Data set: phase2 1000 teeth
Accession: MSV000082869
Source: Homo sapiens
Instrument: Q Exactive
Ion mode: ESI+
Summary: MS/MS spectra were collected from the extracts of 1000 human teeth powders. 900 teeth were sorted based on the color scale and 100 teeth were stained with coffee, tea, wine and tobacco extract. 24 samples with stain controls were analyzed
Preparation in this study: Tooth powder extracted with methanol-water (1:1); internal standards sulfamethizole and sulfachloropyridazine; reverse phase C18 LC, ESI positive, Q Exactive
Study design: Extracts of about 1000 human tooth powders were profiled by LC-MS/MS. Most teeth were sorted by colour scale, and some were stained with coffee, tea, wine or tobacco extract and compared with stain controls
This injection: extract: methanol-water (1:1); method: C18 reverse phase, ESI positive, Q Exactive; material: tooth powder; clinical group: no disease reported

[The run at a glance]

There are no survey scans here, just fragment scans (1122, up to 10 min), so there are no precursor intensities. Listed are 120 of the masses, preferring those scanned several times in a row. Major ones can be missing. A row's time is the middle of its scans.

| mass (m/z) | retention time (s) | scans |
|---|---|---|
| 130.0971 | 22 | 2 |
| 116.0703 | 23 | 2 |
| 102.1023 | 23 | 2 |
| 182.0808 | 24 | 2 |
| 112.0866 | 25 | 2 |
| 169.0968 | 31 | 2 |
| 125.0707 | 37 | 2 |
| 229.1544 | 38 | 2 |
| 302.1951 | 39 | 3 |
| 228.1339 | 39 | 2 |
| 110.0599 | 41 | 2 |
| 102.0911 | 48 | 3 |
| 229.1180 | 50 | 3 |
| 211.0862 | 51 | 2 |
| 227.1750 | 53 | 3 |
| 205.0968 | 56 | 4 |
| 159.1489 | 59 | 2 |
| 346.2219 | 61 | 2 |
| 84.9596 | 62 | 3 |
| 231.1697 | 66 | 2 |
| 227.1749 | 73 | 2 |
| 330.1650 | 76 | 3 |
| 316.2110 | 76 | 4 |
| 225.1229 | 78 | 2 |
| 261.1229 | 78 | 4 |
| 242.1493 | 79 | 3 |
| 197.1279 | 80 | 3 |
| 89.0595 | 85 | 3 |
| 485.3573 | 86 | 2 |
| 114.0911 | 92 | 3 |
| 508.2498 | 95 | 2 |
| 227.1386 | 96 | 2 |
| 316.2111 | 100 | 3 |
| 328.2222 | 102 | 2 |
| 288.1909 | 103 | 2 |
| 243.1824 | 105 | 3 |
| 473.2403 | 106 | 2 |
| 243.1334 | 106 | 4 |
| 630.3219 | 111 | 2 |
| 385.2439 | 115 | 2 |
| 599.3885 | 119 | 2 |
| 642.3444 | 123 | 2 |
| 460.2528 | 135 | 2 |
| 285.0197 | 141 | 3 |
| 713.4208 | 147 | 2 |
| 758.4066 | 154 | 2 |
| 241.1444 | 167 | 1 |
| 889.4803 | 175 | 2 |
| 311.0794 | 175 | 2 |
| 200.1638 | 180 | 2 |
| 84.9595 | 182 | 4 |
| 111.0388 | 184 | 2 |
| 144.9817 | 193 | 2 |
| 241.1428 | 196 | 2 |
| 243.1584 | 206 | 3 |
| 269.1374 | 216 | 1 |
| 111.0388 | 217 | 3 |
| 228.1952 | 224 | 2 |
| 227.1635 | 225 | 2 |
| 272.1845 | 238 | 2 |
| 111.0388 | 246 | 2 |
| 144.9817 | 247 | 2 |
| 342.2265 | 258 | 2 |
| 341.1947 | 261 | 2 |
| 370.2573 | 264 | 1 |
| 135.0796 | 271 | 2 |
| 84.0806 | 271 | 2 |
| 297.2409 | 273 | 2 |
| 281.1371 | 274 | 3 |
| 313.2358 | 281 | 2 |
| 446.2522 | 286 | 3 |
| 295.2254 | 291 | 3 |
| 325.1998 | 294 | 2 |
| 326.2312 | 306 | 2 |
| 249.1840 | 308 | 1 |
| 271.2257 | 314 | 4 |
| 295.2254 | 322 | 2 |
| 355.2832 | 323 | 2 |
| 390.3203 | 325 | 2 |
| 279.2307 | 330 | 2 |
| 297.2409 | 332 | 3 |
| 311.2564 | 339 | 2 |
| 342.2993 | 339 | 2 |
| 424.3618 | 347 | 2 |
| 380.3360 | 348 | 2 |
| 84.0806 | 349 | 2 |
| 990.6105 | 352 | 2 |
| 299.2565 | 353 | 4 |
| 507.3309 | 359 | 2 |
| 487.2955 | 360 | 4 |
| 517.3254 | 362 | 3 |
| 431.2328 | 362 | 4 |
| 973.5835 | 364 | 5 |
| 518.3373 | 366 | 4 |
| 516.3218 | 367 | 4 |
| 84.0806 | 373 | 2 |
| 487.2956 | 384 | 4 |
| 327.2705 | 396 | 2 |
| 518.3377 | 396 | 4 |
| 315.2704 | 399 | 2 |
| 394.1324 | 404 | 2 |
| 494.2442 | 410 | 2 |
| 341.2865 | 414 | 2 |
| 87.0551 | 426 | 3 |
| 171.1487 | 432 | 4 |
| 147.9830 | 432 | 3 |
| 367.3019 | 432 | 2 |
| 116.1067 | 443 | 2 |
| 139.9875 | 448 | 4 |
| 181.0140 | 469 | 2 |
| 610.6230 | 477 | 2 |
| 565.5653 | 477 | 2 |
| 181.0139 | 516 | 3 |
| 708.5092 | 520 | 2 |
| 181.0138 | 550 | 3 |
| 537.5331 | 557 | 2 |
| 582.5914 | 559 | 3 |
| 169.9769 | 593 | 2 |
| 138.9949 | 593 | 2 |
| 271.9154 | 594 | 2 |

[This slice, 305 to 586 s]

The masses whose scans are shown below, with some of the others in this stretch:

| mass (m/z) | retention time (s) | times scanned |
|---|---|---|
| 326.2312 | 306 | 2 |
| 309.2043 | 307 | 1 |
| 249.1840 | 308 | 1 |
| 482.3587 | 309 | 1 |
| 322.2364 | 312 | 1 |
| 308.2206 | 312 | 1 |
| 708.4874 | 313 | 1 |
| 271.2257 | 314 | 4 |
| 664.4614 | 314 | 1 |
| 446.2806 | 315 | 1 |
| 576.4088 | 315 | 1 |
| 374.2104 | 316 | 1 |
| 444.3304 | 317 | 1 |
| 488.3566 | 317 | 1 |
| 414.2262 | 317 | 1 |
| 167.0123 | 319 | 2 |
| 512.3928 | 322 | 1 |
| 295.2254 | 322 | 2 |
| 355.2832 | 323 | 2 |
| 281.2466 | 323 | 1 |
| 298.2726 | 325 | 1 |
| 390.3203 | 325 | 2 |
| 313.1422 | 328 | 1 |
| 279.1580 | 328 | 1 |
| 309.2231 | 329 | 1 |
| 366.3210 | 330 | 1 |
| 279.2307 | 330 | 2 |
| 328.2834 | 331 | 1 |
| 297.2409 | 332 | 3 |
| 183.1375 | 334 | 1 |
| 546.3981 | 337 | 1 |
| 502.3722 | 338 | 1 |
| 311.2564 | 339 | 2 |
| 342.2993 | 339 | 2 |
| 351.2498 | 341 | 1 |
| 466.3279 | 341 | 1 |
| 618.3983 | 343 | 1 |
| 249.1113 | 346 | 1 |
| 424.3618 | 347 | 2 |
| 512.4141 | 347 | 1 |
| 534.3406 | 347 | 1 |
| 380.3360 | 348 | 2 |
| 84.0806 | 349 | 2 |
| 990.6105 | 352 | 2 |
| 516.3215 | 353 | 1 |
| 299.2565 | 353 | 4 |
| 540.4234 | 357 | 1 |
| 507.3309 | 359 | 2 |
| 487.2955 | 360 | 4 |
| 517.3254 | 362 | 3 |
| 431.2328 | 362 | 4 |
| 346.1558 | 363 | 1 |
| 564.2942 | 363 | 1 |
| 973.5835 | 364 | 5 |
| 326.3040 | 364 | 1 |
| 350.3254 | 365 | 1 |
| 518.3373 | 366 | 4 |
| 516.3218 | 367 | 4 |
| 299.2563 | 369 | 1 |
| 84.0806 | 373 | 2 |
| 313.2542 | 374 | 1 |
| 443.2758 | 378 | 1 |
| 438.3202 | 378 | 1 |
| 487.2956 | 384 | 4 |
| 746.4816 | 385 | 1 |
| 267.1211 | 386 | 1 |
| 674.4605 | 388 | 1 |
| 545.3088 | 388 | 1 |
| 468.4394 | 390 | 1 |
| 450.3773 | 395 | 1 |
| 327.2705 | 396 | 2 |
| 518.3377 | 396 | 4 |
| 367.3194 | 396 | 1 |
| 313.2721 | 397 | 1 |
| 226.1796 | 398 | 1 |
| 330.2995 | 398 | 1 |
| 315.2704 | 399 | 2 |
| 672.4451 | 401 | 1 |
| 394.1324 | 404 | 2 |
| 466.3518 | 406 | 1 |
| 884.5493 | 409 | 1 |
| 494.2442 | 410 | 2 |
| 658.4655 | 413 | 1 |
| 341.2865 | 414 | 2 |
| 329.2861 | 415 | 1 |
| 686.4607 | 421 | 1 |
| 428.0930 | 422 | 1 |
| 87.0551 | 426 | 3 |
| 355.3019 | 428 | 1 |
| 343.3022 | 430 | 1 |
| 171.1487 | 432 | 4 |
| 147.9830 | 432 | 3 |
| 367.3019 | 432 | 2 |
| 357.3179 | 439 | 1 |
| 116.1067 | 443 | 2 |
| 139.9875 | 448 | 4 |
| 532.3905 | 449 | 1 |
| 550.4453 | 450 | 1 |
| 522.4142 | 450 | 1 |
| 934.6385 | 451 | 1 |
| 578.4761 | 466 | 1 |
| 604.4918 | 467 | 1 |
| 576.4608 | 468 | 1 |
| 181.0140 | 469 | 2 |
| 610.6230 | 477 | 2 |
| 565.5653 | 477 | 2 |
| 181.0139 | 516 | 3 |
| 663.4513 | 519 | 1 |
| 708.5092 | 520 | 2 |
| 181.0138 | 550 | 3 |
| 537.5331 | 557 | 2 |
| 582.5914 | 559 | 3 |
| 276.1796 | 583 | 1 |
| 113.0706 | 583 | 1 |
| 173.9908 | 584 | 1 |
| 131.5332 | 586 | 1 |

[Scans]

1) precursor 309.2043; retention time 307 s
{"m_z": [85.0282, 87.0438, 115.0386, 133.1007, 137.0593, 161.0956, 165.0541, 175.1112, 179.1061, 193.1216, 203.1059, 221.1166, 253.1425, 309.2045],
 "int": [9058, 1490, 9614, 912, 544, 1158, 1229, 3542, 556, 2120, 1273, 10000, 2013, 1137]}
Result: C18H29O4+; most likely C18H28O4 as [M+H]+. No structure assigned.
Peak assignments:
- 309.2045 = C18H29O4+ (precursor)
- 253.1425 = C14H21O4+ (C4H8 lost)
- 221.1166 = C13H17O3+ (C5H12O lost)
- 193.1216 = C12H17O2+ (C6H12O2 lost)
- 179.1061 = C11H15O2+ (C7H14O2 lost)
- 175.1112 = C12H15O+ (C6H14O3 lost)
- 165.0541 = C9H9O3+ (C9H20O lost)
- 161.0956 = C11H13O+ (C7H16O3 lost)
- 137.0593 = C8H9O2+ (C10H20O2 lost)
- 133.1007 = C10H13+ (C8H16O4 lost)
- 115.0386 = C5H7O3+ (C13H22O lost)
- 87.0438 = C4H7O2+
- 85.0282 = C4H5O2+

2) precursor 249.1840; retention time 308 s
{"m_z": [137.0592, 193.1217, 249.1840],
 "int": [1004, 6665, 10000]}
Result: [M+H]+ of C16H24O2, probably 3',5'-Bis(tert-butyl)-4'-hydroxyacetophenone, CC(=O)c1cc(C(C)(C)C)c(O)c(C(C)(C)C)c1.
Peak assignments:
- 249.1840 = C16H25O2+ (precursor)
- 193.1217 = C12H17O2+ (C4H8 lost)
- 137.0592 = C8H9O2+ (C8H16 lost)
Chance of each structure for C16H24O2 [M+H]+:
- 3',5'-Bis(tert-butyl)-4'-hydroxyacetophenone, CC(=O)c1cc(C(C)(C)C)c(O)c(C(C)(C)C)c1, p=86%
- 1-(3,5-dibutyl-4-hydroxyphenyl)ethanone, CCCCc1cc(C(C)=O)cc(CCCC)c1O, p=4%
- something else, p=10%

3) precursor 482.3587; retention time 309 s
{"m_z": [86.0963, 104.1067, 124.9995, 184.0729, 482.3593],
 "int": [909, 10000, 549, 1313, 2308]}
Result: Probably LPC O-16:0, C24H52NO6P, as [M+H]+.
Peak assignments:
- 482.3593 = C24H53NO6P+ (precursor)
- 184.0729 = C5H15NO4P+
- 124.9995 = C2H6O4P+
- 104.1067 = C5H14NO+
- 86.0963 = C5H12N+

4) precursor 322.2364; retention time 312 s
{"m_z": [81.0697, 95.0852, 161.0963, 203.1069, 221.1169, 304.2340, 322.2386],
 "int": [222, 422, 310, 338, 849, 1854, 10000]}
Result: Ion formula probably C19H32NO3+. This scan alone may not settle the call.

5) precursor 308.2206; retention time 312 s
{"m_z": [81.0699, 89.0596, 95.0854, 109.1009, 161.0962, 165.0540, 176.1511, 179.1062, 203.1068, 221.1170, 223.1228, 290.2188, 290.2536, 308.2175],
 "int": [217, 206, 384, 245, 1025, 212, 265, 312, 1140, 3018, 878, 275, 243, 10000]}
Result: Formula candidates: C18H30NO3+ 0.54. If right, neutral C18H29NO3, [M+H]+. Assuming C18H30NO3+: assigned ions: 221.1170 C13H17O3+, 179.1062 C11H15O2+, 165.0540 C9H9O3+, 161.0962 C11H13O+, 109.1009 C8H13+, 95.0854 C7H11+, 81.0699 C6H9+.

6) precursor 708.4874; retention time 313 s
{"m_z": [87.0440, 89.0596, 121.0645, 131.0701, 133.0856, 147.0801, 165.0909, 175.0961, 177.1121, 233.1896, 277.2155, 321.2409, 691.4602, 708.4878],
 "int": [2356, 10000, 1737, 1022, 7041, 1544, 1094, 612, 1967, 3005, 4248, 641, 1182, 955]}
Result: Tentatively Octoxynol-11, CC(C)(C)CC(C)(C)c1ccc(OCCOCCOCCOCCOCCOCCOCCOCCOCCOCCOCCO)cc1 (C36H66O12, [M+NH4]+).
Peak assignments:
- 708.4878 = C36H70NO12+ (precursor)
- 691.4602 = C36H67O12+ (NH3 lost)
- 321.2409 = C20H33O3+
- 277.2155 = C18H29O2+
- 233.1896 = C16H25O+
- 177.1121 = C8H17O4+
- 175.0961 = C8H15O4+
- 165.0909 = C10H13O2+
- 147.0801 = C10H11O+
- 133.0856 = C6H13O3+
- 131.0701 = C6H11O3+
- 121.0645 = C8H9O+
- 89.0596 = C4H9O2+
- 87.0440 = C4H7O2+
Chance of each structure for C36H66O12 [M+NH4]+:
- Octoxynol-11, CC(C)(C)CC(C)(C)c1ccc(OCCOCCOCCOCCOCCOCCOCCOCCOCCOCCOCCO)cc1, p=58%
- CCCCCCCCc1ccc(OCCOCCOCCOCCOCCOCCOCCOCCOCCOCCOCCO)cc1, p=8%
- something else, p=34%

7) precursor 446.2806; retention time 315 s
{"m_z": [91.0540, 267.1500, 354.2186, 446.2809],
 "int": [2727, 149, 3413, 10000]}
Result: Tentatively Strepthonium A, CC(C)(C)CC(C)(C)c1ccc(OCCOCC[N+](C)(C)Cc2ccccc2)c(Cl)c1 (C27H41ClNO2, [M]+). Class: Benzene and substituted derivatives.
Peak assignments:
- 446.2809 = C27H41ClNO2+ (precursor)
- 354.2186 = C20H33ClNO2+ (C7H8 lost)
- 267.1500 = C16H24ClO+ (C11H17NO lost)
- 91.0540 = C7H7+
Chance of each structure for C27H41ClNO2 [M]+:
- Strepthonium A, CC(C)(C)CC(C)(C)c1ccc(OCCOCC[N+](C)(C)Cc2ccccc2)c(Cl)c1, p=65%
- something else, p=35%

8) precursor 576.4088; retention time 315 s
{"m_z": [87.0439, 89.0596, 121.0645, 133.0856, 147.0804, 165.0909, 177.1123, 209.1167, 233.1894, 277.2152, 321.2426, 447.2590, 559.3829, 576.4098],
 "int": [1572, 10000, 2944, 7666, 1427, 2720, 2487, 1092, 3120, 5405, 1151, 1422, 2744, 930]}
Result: Tentatively Anapoe-X-114, CC(C)(C)CC(C)(C)c1ccc(OCCOCCOCCOCCOCCOCCOCCOCCO)cc1 (C30H54O9, [M+NH4]+).
Peak assignments:
- 576.4098 = C30H58NO9+ (precursor)
- 559.3829 = C30H55O9+ (NH3 lost)
- 447.2590 = C22H39O9+ (C8H19N lost)
- 277.2152 = C18H29O2+
- 233.1894 = C16H25O+
- 209.1167 = C12H17O3+
- 177.1123 = C8H17O4+
- 165.0909 = C10H13O2+
- 147.0804 = C10H11O+
- 133.0856 = C6H13O3+
- 121.0645 = C8H9O+
- 89.0596 = C4H9O2+
- 87.0439 = C4H7O2+
Chance of each structure for C30H54O9 [M+NH4]+:
- Anapoe-X-114, CC(C)(C)CC(C)(C)c1ccc(OCCOCCOCCOCCOCCOCCOCCOCCO)cc1, p=53%
- CCCCCCCCc1ccc(OCCOCCOCCOCCOCCOCCOCCOCCO)cc1, p=11%
- something else, p=36%

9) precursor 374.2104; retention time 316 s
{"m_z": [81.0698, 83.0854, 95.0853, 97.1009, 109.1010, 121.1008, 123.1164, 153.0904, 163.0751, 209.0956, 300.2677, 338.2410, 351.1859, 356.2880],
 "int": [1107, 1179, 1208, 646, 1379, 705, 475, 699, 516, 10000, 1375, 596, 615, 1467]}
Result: Ion formula probably C25H28NO2+.
Peak assignments:
- 209.0956 = C15H13O+ (C10H15NO lost)
- 163.0751 = C10H11O2+
- 153.0904 = C9H13O2+
- 123.1164 = C9H15+
- 121.1008 = C9H13+
- 109.1010 = C8H13+
- 97.1009 = C7H13+
- 95.0853 = C7H11+
- 83.0854 = C6H11+
- 81.0698 = C6H9+

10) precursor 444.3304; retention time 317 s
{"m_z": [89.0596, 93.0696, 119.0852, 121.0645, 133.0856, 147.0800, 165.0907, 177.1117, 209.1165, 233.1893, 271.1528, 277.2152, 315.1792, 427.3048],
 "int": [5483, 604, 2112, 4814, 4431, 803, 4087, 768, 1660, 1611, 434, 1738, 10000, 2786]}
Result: [M+NH4]+ of C24H42O6, probably CC(C)(C)CC(C)(C)c1ccc(OCCOCCOCCOCCOCCO)cc1. Class: Benzene and substituted derivatives.
Peak assignments:
- 427.3048 = C24H43O6+ (NH3 lost)
- 315.1792 = C16H27O6+ (C8H19N lost)
- 271.1528 = C14H23O5+ (C10H23NO lost)
- 233.1893 = C16H25O+
- 209.1165 = C12H17O3+
- 165.0907 = C10H13O2+
- 147.0800 = C10H11O+
- 121.0645 = C8H9O+
- 119.0852 = C9H11+
- 93.0696 = C7H9+
Chance of each structure for C24H42O6 [M+NH4]+:
- CC(C)(C)CC(C)(C)c1ccc(OCCOCCOCCOCCOCCO)cc1, p=76%
- something else, p=24%

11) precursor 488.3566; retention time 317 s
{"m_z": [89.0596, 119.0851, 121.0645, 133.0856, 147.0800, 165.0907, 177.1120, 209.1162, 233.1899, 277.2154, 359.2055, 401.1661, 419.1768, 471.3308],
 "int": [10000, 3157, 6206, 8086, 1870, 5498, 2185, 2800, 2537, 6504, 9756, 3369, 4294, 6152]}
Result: [M+NH4]+ of C26H46O7, probably CC(C)(C)CC(C)(C)c1ccc(OCCOCCOCCOCCOCCOCCO)cc1. Class: Benzene and substituted derivatives.
Peak assignments:
- 471.3308 = C26H47O7+ (NH3 lost)
- 359.2055 = C18H31O7+ (C8H19N lost)
- 233.1899 = C16H25O+
- 209.1162 = C12H17O3+
- 165.0907 = C10H13O2+
- 147.0800 = C10H11O+
- 121.0645 = C8H9O+
- 119.0851 = C9H11+
Chance of each structure for C26H46O7 [M+NH4]+:
- CC(C)(C)CC(C)(C)c1ccc(OCCOCCOCCOCCOCCOCCO)cc1, p=76%
- something else, p=24%

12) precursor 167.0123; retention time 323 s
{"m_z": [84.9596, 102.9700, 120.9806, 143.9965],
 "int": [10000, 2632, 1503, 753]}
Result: Likely inorganic or metal-containing ion.

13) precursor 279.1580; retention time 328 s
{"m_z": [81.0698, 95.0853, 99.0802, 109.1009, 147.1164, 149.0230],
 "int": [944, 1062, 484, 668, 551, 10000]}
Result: C16H22O4, [M+H]+: Dibutyl phthalate or an isomer (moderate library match). CCCCOC(=O)c1ccccc1C(=O)OCCCC. Compound class: Benzenoids > Benzene and substituted derivatives.
Peak assignments:
- 149.0230 = C8H5O3+ (C8H18O lost)
- 109.1009 = C8H13+ (C8H10O4 lost)
- 95.0853 = C7H11+ (C9H12O4 lost)
- 81.0698 = C6H9+ (C10H14O4 lost)

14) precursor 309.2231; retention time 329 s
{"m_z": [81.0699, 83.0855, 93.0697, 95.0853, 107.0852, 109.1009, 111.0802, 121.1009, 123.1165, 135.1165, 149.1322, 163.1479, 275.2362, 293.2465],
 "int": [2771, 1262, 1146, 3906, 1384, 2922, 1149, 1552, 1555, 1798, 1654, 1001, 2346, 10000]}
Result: Mass differences fit H2S to 275.2362. By mass alone: 163.1479 C12H19+, 149.1322 C11H17+, 135.1165 C10H15+, 123.1165 C9H15+, 121.1009 C9H13+, 111.0802 C7H11O+, 109.1009 C8H13+, 107.0852 C8H11+, 95.0853 C7H11+, 93.0697 C7H9+, 83.0855 C6H11+, 81.0699 C6H9+.

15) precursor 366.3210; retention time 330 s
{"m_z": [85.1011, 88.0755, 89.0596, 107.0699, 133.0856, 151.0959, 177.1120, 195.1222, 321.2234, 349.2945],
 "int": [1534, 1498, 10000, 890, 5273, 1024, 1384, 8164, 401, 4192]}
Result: C19H44NO5+; most likely C19H40O5 as [M+NH4]+. No structure assigned. Class: Organooxygen compounds.
Peak assignments:
- 349.2945 = C19H41O5+ (NH3 lost)
- 195.1222 = C8H19O5+ (C11H25N lost)
- 151.0959 = C6H15O4+
- 107.0699 = C4H11O3+
- 85.1011 = C6H13+
Chance of each structure for C19H40O5 [M+NH4]+:
- 2-[2-[2-(2-undecoxyethoxy)ethoxy]ethoxy]ethanol, CCCCCCCCCCCOCCOCCOCCOCCO, p=49%
- something else, p=51%

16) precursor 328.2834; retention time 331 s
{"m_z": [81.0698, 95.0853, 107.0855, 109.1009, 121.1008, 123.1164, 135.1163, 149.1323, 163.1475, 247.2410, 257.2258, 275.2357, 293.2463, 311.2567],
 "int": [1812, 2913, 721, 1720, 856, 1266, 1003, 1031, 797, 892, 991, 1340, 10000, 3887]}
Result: Tentatively the lipid FA 19:2;O (C19H34O3, [M+NH4]+).
Peak assignments:
- 311.2567 = C19H35O3+ (NH3 lost)
- 293.2463 = C19H33O2+ (H2O + NH3 lost)
- 275.2357 = C19H31O+ (2 H2O + NH3 lost)
- 257.2258 = C19H29+
- 247.2410 = C18H31+
- 163.1475 = C12H19+
- 149.1323 = C11H17+
- 135.1163 = C10H15+
- 123.1164 = C9H15+
- 121.1008 = C9H13+
- 109.1009 = C8H13+
- 107.0855 = C8H11+
- 95.0853 = C7H11+
- 81.0698 = C6H9+

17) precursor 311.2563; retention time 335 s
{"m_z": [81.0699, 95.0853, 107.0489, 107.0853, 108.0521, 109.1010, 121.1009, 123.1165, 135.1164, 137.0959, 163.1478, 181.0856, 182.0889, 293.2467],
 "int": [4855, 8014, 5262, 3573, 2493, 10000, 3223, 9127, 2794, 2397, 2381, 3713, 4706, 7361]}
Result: Level 3: related to FA 20:2, with +O -CH2 (+1.9793 Da). Ion C19H35O3+, neutral C19H34O3. The link is tentative.
Peak assignments:
- 293.2467 = C19H33O2+ (H2O lost)
- 163.1478 = C12H19+ (C7H16O3 lost)
- 137.0959 = C9H13O+ (C10H22O2 lost)
- 135.1164 = C10H15+ (C9H20O3 lost)
- 123.1165 = C9H15+ (C10H20O3 lost)
- 121.1009 = C9H13+ (C10H22O3 lost)
- 109.1010 = C8H13+
- 107.0853 = C8H11+
- 107.0489 = C7H7O+
- 95.0853 = C7H11+
- 81.0699 = C6H9+

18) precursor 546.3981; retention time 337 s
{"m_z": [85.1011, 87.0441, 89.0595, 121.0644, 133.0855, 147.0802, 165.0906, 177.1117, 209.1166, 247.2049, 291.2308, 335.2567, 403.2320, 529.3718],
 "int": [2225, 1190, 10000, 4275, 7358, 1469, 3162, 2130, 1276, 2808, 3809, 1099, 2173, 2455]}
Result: Ion formula C29H56NO8+; adduct and structure open. Class: Benzene and substituted derivatives.
Peak assignments:
- 529.3718 = C29H53O8+ (NH3 lost)
- 403.2320 = C20H35O8+ (C9H21N lost)
- 291.2308 = C19H31O2+
- 247.2049 = C17H27O+
- 209.1166 = C12H17O3+
- 165.0906 = C10H13O2+
- 147.0802 = C10H11O+
- 121.0644 = C8H9O+
- 87.0441 = C4H7O2+
- 85.1011 = C6H13+

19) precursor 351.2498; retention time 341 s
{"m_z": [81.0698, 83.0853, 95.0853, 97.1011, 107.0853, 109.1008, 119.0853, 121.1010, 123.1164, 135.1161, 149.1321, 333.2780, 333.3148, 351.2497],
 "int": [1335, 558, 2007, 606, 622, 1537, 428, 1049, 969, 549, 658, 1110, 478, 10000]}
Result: Ion formula probably C19H36NaO4+. This ion alone may not settle the call.
Peak assignments:
- 351.2497 = C19H36NaO4+ (precursor)
- 149.1321 = C11H17+
- 135.1161 = C10H15+
- 123.1164 = C9H15+
- 121.1010 = C9H13+
- 119.0853 = C9H11+
- 109.1008 = C8H13+
- 107.0853 = C8H11+
- 97.1011 = C7H13+
- 95.0853 = C7H11+
- 83.0853 = C6H11+
- 81.0698 = C6H9+

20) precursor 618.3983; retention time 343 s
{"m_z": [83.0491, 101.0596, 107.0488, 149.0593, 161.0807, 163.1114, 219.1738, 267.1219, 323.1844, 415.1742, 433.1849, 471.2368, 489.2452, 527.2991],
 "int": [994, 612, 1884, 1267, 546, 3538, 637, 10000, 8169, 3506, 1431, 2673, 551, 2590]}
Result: C35H56NO8+; most likely C35H52O8 as [M+NH4]+. No structure assigned.
Peak assignments:
- 489.2452 = C27H37O8+ (C8H19N lost)
- 433.1849 = C23H29O8+ (C12H27N lost)
- 323.1844 = C18H27O5+
- 267.1219 = C14H19O5+
- 219.1738 = C15H23O+
- 163.1114 = C11H15O+
- 161.0807 = C7H13O4+
- 149.0593 = C9H9O2+
- 107.0488 = C7H7O+
- 101.0596 = C5H9O2+
- 83.0491 = C5H7O+
Chance of each structure for C35H52O8 [M+NH4]+:
- CC(C)(C)c1cc(CCC(=O)OCC(CO)(CO)COC(=O)CCc2cc(C(C)(C)C)c(O)c(C(C)(C)C)c2)ccc1O (in silico), p=16%
- something else, p=84%

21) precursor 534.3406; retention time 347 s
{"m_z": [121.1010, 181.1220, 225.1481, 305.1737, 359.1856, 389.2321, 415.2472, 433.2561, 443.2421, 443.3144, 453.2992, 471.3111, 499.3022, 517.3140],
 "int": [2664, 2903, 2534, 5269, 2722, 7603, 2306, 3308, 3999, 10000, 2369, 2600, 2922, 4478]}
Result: C30H48NO7+; most likely C30H44O7 as [M+NH4]+. No structure assigned.
Peak assignments:
- 517.3140 = C30H45O7+ (NH3 lost)
- 499.3022 = C30H43O6+ (H2O + NH3 lost)
- 471.3111 = C29H43O5+ (CH5NO2 lost)
- 453.2992 = C29H41O4+
- 443.3144 = C28H43O4+ (C2H5NO3 lost)
- 433.2561 = C25H37O6+ (C5H11NO lost)
- 415.2472 = C25H35O5+ (C5H13NO2 lost)
- 389.2321 = C23H33O5+ (C7H15NO2 lost)
- 359.1856 = C21H27O5+ (C9H21NO2 lost)
- 305.1737 = C18H25O4+
- 225.1481 = C13H21O3+
- 181.1220 = C11H17O2+
- 121.1010 = C9H13+

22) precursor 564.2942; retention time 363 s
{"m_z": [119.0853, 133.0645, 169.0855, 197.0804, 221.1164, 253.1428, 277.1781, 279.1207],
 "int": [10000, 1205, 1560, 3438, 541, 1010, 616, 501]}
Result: Ion formula probably C31H43NNaO7+. This ion alone may not settle the call.
Peak assignments:
- 277.1781 = C17H25O3+
- 253.1428 = C14H21O4+
- 221.1164 = C13H17O3+
- 197.0804 = C10H13O4+
- 169.0855 = C9H13O3+
- 133.0645 = C9H9O+
- 119.0853 = C9H11+

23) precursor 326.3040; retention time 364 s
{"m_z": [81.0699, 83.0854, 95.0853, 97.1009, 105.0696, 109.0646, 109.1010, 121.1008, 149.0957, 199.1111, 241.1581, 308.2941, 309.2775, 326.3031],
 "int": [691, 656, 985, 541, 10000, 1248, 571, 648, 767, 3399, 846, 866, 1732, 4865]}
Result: Ion formula C20H40NO2+; adduct and structure open.
Peak assignments:
- 326.3031 = C20H40NO2+ (precursor)
- 309.2775 = C20H37O2+ (NH3 lost)
- 308.2941 = C20H38NO+ (H2O lost)
- 149.0957 = C10H13O+
- 121.1008 = C9H13+
- 109.1010 = C8H13+
- 109.0646 = C7H9O+
- 105.0696 = C8H9+
- 97.1009 = C7H13+
- 95.0853 = C7H11+
- 83.0854 = C6H11+
- 81.0699 = C6H9+

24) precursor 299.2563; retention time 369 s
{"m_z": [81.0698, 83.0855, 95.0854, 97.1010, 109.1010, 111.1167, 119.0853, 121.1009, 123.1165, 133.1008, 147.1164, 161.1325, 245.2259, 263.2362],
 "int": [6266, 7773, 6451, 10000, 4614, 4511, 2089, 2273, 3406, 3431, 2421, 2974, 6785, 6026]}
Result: C18H35O3+; most likely C18H34O3 as [M+H]+. No structure assigned.
Peak assignments:
- 263.2362 = C18H31O+ (2 H2O lost)
- 245.2259 = C18H29+ (3 H2O lost)
- 161.1325 = C12H17+
- 147.1164 = C11H15+
- 133.1008 = C10H13+
- 123.1165 = C9H15+ (C9H20O3 lost)
- 121.1009 = C9H13+
- 119.0853 = C9H11+
- 111.1167 = C8H15+ (C10H20O3 lost)
- 109.1010 = C8H13+ (C10H22O3 lost)
- 97.1010 = C7H13+
- 95.0854 = C7H11+
- 83.0855 = C6H11+
- 81.0698 = C6H9+
Chance of each structure for C18H34O3 [M+H]+:
- FA 18:1+1O, CCCCCCCCC1OC1CCCCCCCC(=O)O, p=31%
- 10-Oxooctadecanoic acid, CCCCCCCCC(=O)CCCCCCCCC(=O)O, p=5%
- 12-Oxooctadecanoic acid, CCCCCCC(=O)CCCCCCCCCCC(=O)O, p=4%
- something else, p=60%

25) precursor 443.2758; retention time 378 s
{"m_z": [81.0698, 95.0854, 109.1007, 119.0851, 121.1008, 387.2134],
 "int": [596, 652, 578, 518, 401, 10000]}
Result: Ion formula probably C25H40NaO5+.
Peak assignments:
- 387.2134 = C21H32NaO5+ (C4H8 lost)
- 121.1008 = C9H13+
- 119.0851 = C9H11+
- 109.1007 = C8H13+
- 95.0854 = C7H11+
- 81.0698 = C6H9+

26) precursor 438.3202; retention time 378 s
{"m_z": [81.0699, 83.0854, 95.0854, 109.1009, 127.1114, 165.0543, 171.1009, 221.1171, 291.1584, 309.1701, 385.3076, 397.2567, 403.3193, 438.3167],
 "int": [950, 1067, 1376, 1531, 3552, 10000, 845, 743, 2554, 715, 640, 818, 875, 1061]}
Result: Ion formula probably C25H44NO5+.
Peak assignments:
- 438.3167 = C25H44NO5+ (precursor)
- 309.1701 = C17H25O5+ (C8H19N lost)
- 221.1171 = C13H17O3+
- 171.1009 = C9H15O3+
- 165.0543 = C9H9O3+
- 127.1114 = C8H15O+
- 109.1009 = C8H13+
- 95.0854 = C7H11+
- 83.0854 = C6H11+
- 81.0699 = C6H9+

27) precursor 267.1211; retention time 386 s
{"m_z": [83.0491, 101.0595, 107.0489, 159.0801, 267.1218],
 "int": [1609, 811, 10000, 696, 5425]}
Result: Ion formula C14H19O5+; adduct and structure open.
Peak assignments:
- 267.1218 = C14H19O5+ (precursor)
- 159.0801 = C11H11O+ (C3H8O4 lost)
- 107.0489 = C7H7O+ (C7H12O4 lost)
- 101.0595 = C5H9O2+ (C9H10O3 lost)
- 83.0491 = C5H7O+ (C9H12O4 lost)

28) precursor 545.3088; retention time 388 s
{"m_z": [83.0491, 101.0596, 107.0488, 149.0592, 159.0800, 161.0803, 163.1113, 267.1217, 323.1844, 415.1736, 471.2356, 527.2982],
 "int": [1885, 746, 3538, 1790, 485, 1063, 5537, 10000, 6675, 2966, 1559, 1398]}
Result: Ion formula C31H45O8+; adduct and structure open. Class: Benzene and substituted derivatives.
Peak assignments:
- 527.2982 = C31H43O7+ (H2O lost)
- 471.2356 = C27H35O7+ (C4H10O lost)
- 415.1736 = C23H27O7+ (C8H18O lost)
- 323.1844 = C18H27O5+
- 267.1217 = C14H19O5+
- 163.1113 = C11H15O+
- 161.0803 = C7H13O4+
- 159.0800 = C11H11O+
- 149.0592 = C9H9O2+
- 107.0488 = C7H7O+
- 101.0596 = C5H9O2+
- 83.0491 = C5H7O+

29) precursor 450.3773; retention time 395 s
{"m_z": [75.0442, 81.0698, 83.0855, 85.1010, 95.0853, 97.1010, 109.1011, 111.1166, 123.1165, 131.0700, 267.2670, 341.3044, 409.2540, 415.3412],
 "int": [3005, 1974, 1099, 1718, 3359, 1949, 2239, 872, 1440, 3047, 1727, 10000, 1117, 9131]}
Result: C24H52NO6+; most likely C24H48O6 as [M+NH4]+. No structure assigned. Class: Glycerolipids.
Peak assignments:
- 415.3412 = C24H47O5+ (H2O + NH3 lost)
- 341.3044 = C21H41O3+
- 131.0700 = C6H11O3+
- 123.1165 = C9H15+
- 111.1166 = C8H15+
- 109.1011 = C8H13+
- 97.1010 = C7H13+
- 95.0853 = C7H11+
- 85.1010 = C6H13+
- 83.0855 = C6H11+
- 81.0698 = C6H9+
- 75.0442 = C3H7O2+
Chance of each structure for C24H48O6 [M+NH4]+:
- 3-(2,3-Dihydroxypropoxy)-2-hydroxypropyl stearate, CCCCCCCCCCCCCCCCCC(=O)OCC(O)COCC(O)CO, p=49%
- CCCCCCCCCCCCCCCCCC(=O)OC(CO)COCC(O)CO, p=9%
- CC(C)CCCCCCCCCCCCCCC(=O)OCC(O)COCC(O)CO, p=7%
- [2-(2,3-dihydroxypropoxy)-3-hydroxypropyl] octadecanoate, CCCCCCCCCCCCCCCCCC(=O)OCC(CO)OCC(O)CO, p=4%
- something else, p=31%

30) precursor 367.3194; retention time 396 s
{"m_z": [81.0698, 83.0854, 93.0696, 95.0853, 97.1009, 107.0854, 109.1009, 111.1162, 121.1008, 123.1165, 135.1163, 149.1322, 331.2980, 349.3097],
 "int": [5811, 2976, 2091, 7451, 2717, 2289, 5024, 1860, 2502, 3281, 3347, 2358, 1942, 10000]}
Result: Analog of FA 20:2; mass difference +58.0419, +C3H6O. Likely C23H42O3, observed as [M+H]+. Treat the relationship as a lead only.
Peak assignments:
- 349.3097 = C23H41O2+ (H2O lost)
- 331.2980 = C23H39O+ (2 H2O lost)
- 149.1322 = C11H17+
- 135.1163 = C10H15+
- 123.1165 = C9H15+
- 121.1008 = C9H13+
- 111.1162 = C8H15+
- 109.1009 = C8H13+
- 107.0854 = C8H11+
- 97.1009 = C7H13+
- 95.0853 = C7H11+
- 93.0696 = C7H9+
- 83.0854 = C6H11+
- 81.0698 = C6H9+

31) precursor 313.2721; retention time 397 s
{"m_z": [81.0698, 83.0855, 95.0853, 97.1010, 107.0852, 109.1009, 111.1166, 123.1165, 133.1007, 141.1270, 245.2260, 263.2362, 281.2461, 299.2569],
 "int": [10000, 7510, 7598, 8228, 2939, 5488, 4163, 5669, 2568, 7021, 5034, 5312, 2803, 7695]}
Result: Ion formula C19H37O3+; adduct and structure open. Class: Fatty Acyls.
Peak assignments:
- 299.2569 = C18H35O3+ (CH2 lost)
- 281.2461 = C18H33O2+ (CH4O lost)
- 263.2362 = C18H31O+
- 245.2260 = C18H29+
- 141.1270 = C9H17O+ (C10H20O2 lost)
- 133.1007 = C10H13+
- 123.1165 = C9H15+ (C10H22O3 lost)
- 111.1166 = C8H15+
- 109.1009 = C8H13+
- 107.0852 = C8H11+
- 97.1010 = C7H13+
- 95.0853 = C7H11+
- 83.0855 = C6H11+
- 81.0698 = C6H9+

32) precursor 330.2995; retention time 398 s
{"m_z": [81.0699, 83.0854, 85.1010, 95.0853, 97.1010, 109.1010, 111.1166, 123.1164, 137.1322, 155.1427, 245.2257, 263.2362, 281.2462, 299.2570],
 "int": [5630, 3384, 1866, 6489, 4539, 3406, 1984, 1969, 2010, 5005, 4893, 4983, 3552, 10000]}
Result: Ion formula C19H40NO3+; adduct and structure open. Class: Fatty Acyls.
Peak assignments:
- 299.2570 = C18H35O3+ (CH5N lost)
- 281.2462 = C18H33O2+
- 263.2362 = C18H31O+
- 245.2257 = C18H29+
- 155.1427 = C10H19O+ (C9H21NO2 lost)
- 137.1322 = C10H17+
- 123.1164 = C9H15+
- 111.1166 = C8H15+
- 109.1010 = C8H13+
- 97.1010 = C7H13+
- 95.0853 = C7H11+
- 85.1010 = C6H13+
- 83.0854 = C6H11+
- 81.0699 = C6H9+

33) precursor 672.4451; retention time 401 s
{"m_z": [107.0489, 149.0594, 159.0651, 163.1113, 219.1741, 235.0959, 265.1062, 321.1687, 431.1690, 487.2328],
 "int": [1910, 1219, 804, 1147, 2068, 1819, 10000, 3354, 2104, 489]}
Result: C39H62NO8+; most likely C39H58O8 as [M+NH4]+. No structure assigned. Class: Benzene and substituted derivatives.
Peak assignments:
- 487.2328 = C27H35O8+ (C12H27N lost)
- 431.1690 = C23H27O8+
- 321.1687 = C18H25O5+
- 265.1062 = C14H17O5+
- 235.0959 = C13H15O4+
- 219.1741 = C15H23O+
- 163.1113 = C11H15O+
- 159.0651 = C7H11O4+
- 149.0594 = C9H9O2+
- 107.0489 = C7H7O+

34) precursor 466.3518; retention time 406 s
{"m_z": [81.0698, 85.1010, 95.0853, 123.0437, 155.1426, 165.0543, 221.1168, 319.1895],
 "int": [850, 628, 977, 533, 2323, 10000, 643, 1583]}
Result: C27H48NO5+; most likely C27H44O5 as [M+NH4]+. No structure assigned.
Peak assignments:
- 221.1168 = C13H17O3+
- 165.0543 = C9H9O3+
- 155.1426 = C10H19O+
- 123.0437 = C7H7O2+
- 95.0853 = C7H11+
- 85.1010 = C6H13+
- 81.0698 = C6H9+

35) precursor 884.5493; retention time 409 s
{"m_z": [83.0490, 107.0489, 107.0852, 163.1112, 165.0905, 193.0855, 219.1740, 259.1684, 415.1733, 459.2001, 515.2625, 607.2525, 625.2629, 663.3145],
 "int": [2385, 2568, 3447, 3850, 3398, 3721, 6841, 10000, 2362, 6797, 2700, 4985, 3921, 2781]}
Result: Ion formula probably C50H78NO12+.
Peak assignments:
- 515.2625 = C29H39O8+
- 459.2001 = C25H31O8+
- 415.1733 = C23H27O7+
- 259.1684 = C17H23O2+
- 219.1740 = C15H23O+
- 193.0855 = C11H13O3+
- 165.0905 = C10H13O2+
- 163.1112 = C11H15O+
- 107.0852 = C8H11+
- 107.0489 = C7H7O+
- 83.0490 = C5H7O+

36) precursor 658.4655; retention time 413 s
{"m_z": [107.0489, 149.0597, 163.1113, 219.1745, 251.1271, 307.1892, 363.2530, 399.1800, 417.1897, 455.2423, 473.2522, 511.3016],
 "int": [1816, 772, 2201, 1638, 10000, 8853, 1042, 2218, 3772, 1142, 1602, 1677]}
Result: C39H64NO7+; most likely C39H60O7 as [M+NH4]+. No structure assigned. Class: Benzene and substituted derivatives.
Peak assignments:
- 473.2522 = C27H37O7+ (C12H27N lost)
- 417.1897 = C23H29O7+
- 363.2530 = C22H35O4+
- 307.1892 = C18H27O4+
- 251.1271 = C14H19O4+
- 219.1745 = C15H23O+
- 163.1113 = C11H15O+
- 149.0597 = C9H9O2+
- 107.0489 = C7H7O+
Chance of each structure for C39H60O7 [M+NH4]+:
- CC(CO)(COC(=O)CCc1cc(C(C)(C)C)c(O)c(C(C)(C)C)c1)COC(=O)CCc1cc(C(C)(C)C)c(O)c(C(C)(C)C)c1 (in silico), p=16%
- something else, p=84%

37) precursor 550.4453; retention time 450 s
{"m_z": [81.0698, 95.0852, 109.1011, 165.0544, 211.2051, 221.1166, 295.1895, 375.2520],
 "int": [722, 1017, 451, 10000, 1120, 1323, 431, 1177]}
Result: C33H60NO5+; most likely C33H56O5 as [M+NH4]+. No structure assigned.
Peak assignments:
- 295.1895 = C17H27O4+
- 221.1166 = C13H17O3+
- 211.2051 = C14H27O+
- 165.0544 = C9H9O3+
- 109.1011 = C8H13+
- 95.0852 = C7H11+
- 81.0698 = C6H9+

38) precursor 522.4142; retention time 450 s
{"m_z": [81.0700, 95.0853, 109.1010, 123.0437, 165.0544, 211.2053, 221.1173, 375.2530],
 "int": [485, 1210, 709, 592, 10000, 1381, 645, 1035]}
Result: Ion formula probably C31H56NO5+.
Peak assignments:
- 221.1173 = C13H17O3+
- 211.2053 = C14H27O+
- 165.0544 = C9H9O3+
- 123.0437 = C7H7O2+
- 109.1010 = C8H13+
- 95.0853 = C7H11+
- 81.0700 = C6H9+

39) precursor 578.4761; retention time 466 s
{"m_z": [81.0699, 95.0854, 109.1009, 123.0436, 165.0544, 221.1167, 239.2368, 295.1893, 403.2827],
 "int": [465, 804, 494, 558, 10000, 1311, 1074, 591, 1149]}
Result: C35H64NO5+; most likely C35H60O5 as [M+NH4]+. No structure assigned.
Peak assignments:
- 295.1893 = C17H27O4+
- 239.2368 = C16H31O+
- 221.1167 = C13H17O3+
- 165.0544 = C9H9O3+
- 123.0436 = C7H7O2+
- 109.1009 = C8H13+
- 95.0854 = C7H11+
- 81.0699 = C6H9+

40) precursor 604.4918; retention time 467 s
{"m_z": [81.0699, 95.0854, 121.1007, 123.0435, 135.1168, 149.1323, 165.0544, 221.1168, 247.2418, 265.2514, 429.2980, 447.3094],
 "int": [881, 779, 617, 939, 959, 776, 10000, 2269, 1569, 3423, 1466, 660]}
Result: C37H66NO5+; most likely C37H62O5 as [M+NH4]+. No structure assigned.
Peak assignments:
- 447.3094 = C27H43O5+ (C10H23N lost)
- 265.2514 = C18H33O+
- 247.2418 = C18H31+
- 221.1168 = C13H17O3+
- 165.0544 = C9H9O3+
- 149.1323 = C11H17+
- 135.1168 = C10H15+
- 123.0435 = C7H7O2+
- 121.1007 = C9H13+
- 95.0854 = C7H11+
- 81.0699 = C6H9+

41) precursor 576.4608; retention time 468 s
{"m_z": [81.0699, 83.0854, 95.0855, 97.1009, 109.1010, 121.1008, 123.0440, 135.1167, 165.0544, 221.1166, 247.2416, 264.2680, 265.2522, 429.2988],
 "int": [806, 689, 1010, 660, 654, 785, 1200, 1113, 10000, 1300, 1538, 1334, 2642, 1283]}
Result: C35H62NO5+; most likely C35H58O5 as [M+NH4]+. No structure assigned.
Peak assignments:
- 265.2522 = C18H33O+
- 264.2680 = C18H34N+
- 247.2416 = C18H31+
- 221.1166 = C13H17O3+
- 165.0544 = C9H9O3+
- 135.1167 = C10H15+
- 123.0440 = C7H7O2+
- 121.1008 = C9H13+
- 109.1010 = C8H13+
- 97.1009 = C7H13+
- 95.0855 = C7H11+
- 83.0854 = C6H11+
- 81.0699 = C6H9+

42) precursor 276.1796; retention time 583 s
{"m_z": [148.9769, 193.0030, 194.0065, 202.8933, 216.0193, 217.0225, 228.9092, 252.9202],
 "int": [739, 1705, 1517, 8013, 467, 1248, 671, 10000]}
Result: Ion formula probably C13H26NO5+. Some main peaks are unassigned, so the spectrum may be mixed.

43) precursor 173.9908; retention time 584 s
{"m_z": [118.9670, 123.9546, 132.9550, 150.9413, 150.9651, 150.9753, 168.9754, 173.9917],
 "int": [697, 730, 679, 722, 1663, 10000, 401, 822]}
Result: Likely inorganic or metal-containing ion.

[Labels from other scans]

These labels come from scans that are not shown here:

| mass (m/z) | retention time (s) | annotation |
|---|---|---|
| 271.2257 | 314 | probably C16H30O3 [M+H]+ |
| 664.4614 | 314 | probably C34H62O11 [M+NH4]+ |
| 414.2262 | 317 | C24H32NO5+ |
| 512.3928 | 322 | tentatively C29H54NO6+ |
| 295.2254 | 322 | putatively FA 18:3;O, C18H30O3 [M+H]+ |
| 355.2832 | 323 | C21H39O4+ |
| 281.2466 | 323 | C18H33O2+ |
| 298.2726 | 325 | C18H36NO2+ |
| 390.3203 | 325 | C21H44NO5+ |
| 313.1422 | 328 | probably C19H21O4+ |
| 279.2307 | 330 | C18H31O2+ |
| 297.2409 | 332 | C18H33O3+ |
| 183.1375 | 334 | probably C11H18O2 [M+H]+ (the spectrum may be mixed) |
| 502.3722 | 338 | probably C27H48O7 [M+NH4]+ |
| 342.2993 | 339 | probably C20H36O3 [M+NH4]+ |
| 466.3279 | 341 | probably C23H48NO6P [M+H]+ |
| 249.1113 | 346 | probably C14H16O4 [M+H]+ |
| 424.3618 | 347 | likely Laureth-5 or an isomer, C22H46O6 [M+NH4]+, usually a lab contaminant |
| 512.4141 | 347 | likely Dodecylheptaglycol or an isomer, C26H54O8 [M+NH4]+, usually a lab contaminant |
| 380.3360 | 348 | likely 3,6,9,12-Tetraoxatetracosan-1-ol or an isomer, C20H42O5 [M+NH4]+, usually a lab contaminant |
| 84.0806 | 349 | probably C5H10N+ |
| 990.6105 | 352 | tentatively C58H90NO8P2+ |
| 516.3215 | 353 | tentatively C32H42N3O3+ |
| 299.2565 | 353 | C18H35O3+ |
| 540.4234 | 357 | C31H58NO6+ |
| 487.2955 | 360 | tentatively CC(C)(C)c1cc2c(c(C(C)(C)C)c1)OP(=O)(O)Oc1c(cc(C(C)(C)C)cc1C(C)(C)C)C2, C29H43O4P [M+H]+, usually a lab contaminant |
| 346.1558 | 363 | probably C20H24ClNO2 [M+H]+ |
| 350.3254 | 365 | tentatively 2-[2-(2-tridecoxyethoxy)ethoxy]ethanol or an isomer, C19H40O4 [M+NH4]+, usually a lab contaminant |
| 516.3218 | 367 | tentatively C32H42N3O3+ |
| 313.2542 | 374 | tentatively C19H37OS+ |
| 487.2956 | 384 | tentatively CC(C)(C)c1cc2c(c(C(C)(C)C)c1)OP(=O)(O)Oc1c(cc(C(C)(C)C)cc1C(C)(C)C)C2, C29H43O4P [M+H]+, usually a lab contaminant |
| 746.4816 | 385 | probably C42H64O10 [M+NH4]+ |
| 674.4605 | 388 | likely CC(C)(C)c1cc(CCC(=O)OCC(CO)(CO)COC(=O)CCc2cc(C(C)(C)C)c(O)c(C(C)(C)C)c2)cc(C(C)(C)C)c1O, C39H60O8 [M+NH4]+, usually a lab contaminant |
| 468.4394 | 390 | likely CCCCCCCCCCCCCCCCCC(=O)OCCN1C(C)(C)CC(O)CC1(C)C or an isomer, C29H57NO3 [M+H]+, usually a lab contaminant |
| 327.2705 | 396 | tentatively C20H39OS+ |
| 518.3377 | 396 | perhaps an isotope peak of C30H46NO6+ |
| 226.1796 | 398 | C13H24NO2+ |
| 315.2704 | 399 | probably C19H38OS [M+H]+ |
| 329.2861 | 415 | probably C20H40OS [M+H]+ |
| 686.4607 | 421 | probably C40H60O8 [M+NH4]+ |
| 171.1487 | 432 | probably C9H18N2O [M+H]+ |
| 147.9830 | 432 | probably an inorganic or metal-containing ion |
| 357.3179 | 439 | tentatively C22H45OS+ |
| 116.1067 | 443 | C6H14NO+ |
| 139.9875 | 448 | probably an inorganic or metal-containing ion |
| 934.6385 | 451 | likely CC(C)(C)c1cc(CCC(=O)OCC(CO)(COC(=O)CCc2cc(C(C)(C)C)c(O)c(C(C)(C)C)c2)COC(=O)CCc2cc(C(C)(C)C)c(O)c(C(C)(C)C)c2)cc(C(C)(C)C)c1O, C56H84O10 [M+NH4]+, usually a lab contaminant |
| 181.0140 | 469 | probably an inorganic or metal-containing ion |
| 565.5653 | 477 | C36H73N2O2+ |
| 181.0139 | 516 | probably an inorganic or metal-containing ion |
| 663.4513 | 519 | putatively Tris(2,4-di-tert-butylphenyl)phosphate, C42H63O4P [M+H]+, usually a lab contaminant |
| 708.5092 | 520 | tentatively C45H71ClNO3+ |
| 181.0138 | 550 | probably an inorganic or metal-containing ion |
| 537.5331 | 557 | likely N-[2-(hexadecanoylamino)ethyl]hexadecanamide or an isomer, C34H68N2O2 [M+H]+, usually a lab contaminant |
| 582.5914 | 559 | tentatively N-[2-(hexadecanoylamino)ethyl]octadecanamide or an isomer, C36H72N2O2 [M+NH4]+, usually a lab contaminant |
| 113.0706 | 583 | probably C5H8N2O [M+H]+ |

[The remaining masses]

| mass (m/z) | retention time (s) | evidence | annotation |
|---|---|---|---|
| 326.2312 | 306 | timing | probably [M+NH4]+ of the molecule that gives 309.2043 (C18H28O4) |
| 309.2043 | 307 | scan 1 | probably C18H28O4 [M+H]+ |
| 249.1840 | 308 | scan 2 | likely 3',5'-Bis(tert-butyl)-4'-hydroxyacetophenone, C16H24O2 [M+H]+, usually a lab contaminant |
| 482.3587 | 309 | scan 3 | likely LPC O-16:0, C24H52NO6P [M+H]+ |
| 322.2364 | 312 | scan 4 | tentatively C19H32NO3+ |
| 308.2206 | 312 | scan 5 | unlabelled |
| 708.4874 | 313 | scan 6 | tentatively Octoxynol-11, C36H66O12 [M+NH4]+, usually a lab contaminant |
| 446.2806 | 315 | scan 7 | tentatively Strepthonium A, C27H41ClNO2 [M]+ |
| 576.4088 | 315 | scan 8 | tentatively Anapoe-X-114, C30H54O9 [M+NH4]+, usually a lab contaminant |
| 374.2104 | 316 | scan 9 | tentatively C25H28NO2+ |
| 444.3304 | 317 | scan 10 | likely CC(C)(C)CC(C)(C)c1ccc(OCCOCCOCCOCCOCCO)cc1, C24H42O6 [M+NH4]+, usually a lab contaminant |
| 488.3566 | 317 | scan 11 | likely CC(C)(C)CC(C)(C)c1ccc(OCCOCCOCCOCCOCCOCCO)cc1, C26H46O7 [M+NH4]+, usually a lab contaminant |
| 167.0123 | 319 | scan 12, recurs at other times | probably an inorganic or metal-containing ion (perhaps background, or a peak's tail) |
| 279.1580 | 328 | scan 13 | tentatively Dibutyl phthalate or an isomer, C16H22O4 [M+H]+, usually a lab contaminant |
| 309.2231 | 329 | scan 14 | unlabelled |
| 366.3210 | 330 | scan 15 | probably C19H40O5 [M+NH4]+ |
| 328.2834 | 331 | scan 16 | tentatively FA 19:2;O, C19H34O3 [M+NH4]+ |
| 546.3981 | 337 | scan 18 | C29H56NO8+ |
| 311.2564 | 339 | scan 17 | C19H35O3+ |
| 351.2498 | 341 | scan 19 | tentatively C19H36NaO4+ |
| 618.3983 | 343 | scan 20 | probably C35H52O8 [M+NH4]+ |
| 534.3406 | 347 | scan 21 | probably C30H44O7 [M+NH4]+ |
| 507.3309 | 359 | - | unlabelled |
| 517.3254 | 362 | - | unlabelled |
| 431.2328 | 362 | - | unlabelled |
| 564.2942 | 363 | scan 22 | tentatively C31H43NNaO7+ |
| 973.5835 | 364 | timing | probably [2M+H]+ of the molecule that gives 487.2955 (C29H43O4P), usually a lab contaminant |
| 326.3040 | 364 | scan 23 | C20H40NO2+ |
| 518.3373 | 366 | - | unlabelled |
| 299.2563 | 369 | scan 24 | probably C18H34O3 [M+H]+ |
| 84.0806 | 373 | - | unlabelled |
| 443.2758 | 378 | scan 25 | tentatively C25H40NaO5+ |
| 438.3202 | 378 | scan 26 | tentatively C25H44NO5+ |
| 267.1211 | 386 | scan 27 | C14H19O5+ |
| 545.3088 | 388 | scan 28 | C31H45O8+ |
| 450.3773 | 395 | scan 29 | probably C24H48O6 [M+NH4]+ |
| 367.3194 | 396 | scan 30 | probably C23H42O3 [M+H]+ |
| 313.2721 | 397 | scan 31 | C19H37O3+ |
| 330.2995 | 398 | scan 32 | C19H40NO3+ |
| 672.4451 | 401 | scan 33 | probably C39H58O8 [M+NH4]+ |
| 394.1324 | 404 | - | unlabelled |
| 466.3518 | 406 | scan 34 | probably C27H44O5 [M+NH4]+ |
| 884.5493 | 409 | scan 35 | tentatively C50H78NO12+ |
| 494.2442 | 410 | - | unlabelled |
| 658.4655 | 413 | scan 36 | probably C39H60O7 [M+NH4]+ |
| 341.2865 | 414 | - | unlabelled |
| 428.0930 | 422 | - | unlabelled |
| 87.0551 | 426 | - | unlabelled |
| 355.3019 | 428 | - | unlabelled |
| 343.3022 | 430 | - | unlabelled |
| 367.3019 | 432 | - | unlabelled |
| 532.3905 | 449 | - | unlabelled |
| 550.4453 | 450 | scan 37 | probably C33H56O5 [M+NH4]+ |
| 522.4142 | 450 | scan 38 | tentatively C31H56NO5+ |
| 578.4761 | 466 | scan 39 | probably C35H60O5 [M+NH4]+ |
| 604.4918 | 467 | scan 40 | probably C37H62O5 [M+NH4]+ |
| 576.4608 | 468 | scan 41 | probably C35H58O5 [M+NH4]+ |
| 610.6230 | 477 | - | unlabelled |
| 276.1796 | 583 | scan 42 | tentatively C13H26NO5+ (the spectrum may be mixed) |
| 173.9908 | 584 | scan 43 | probably an inorganic or metal-containing ion |
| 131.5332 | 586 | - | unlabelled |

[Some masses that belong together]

- At 307 s, 2 masses probably come from one molecule, C18H28O4: 309.2043 [M+H]+ and 326.2312 [M+NH4]+.
- At 360 s, 2 masses probably come from one molecule, tentatively CC(C)(C)c1cc2c(c(C(C)(C)C)c1)OP(=O)(O)Oc1c(cc(C(C)(C)C)cc1C(C)(C)C)C2 (C29H43O4P), usually a lab contaminant: 487.2955 [M+H]+ and 973.5835 [2M+H]+.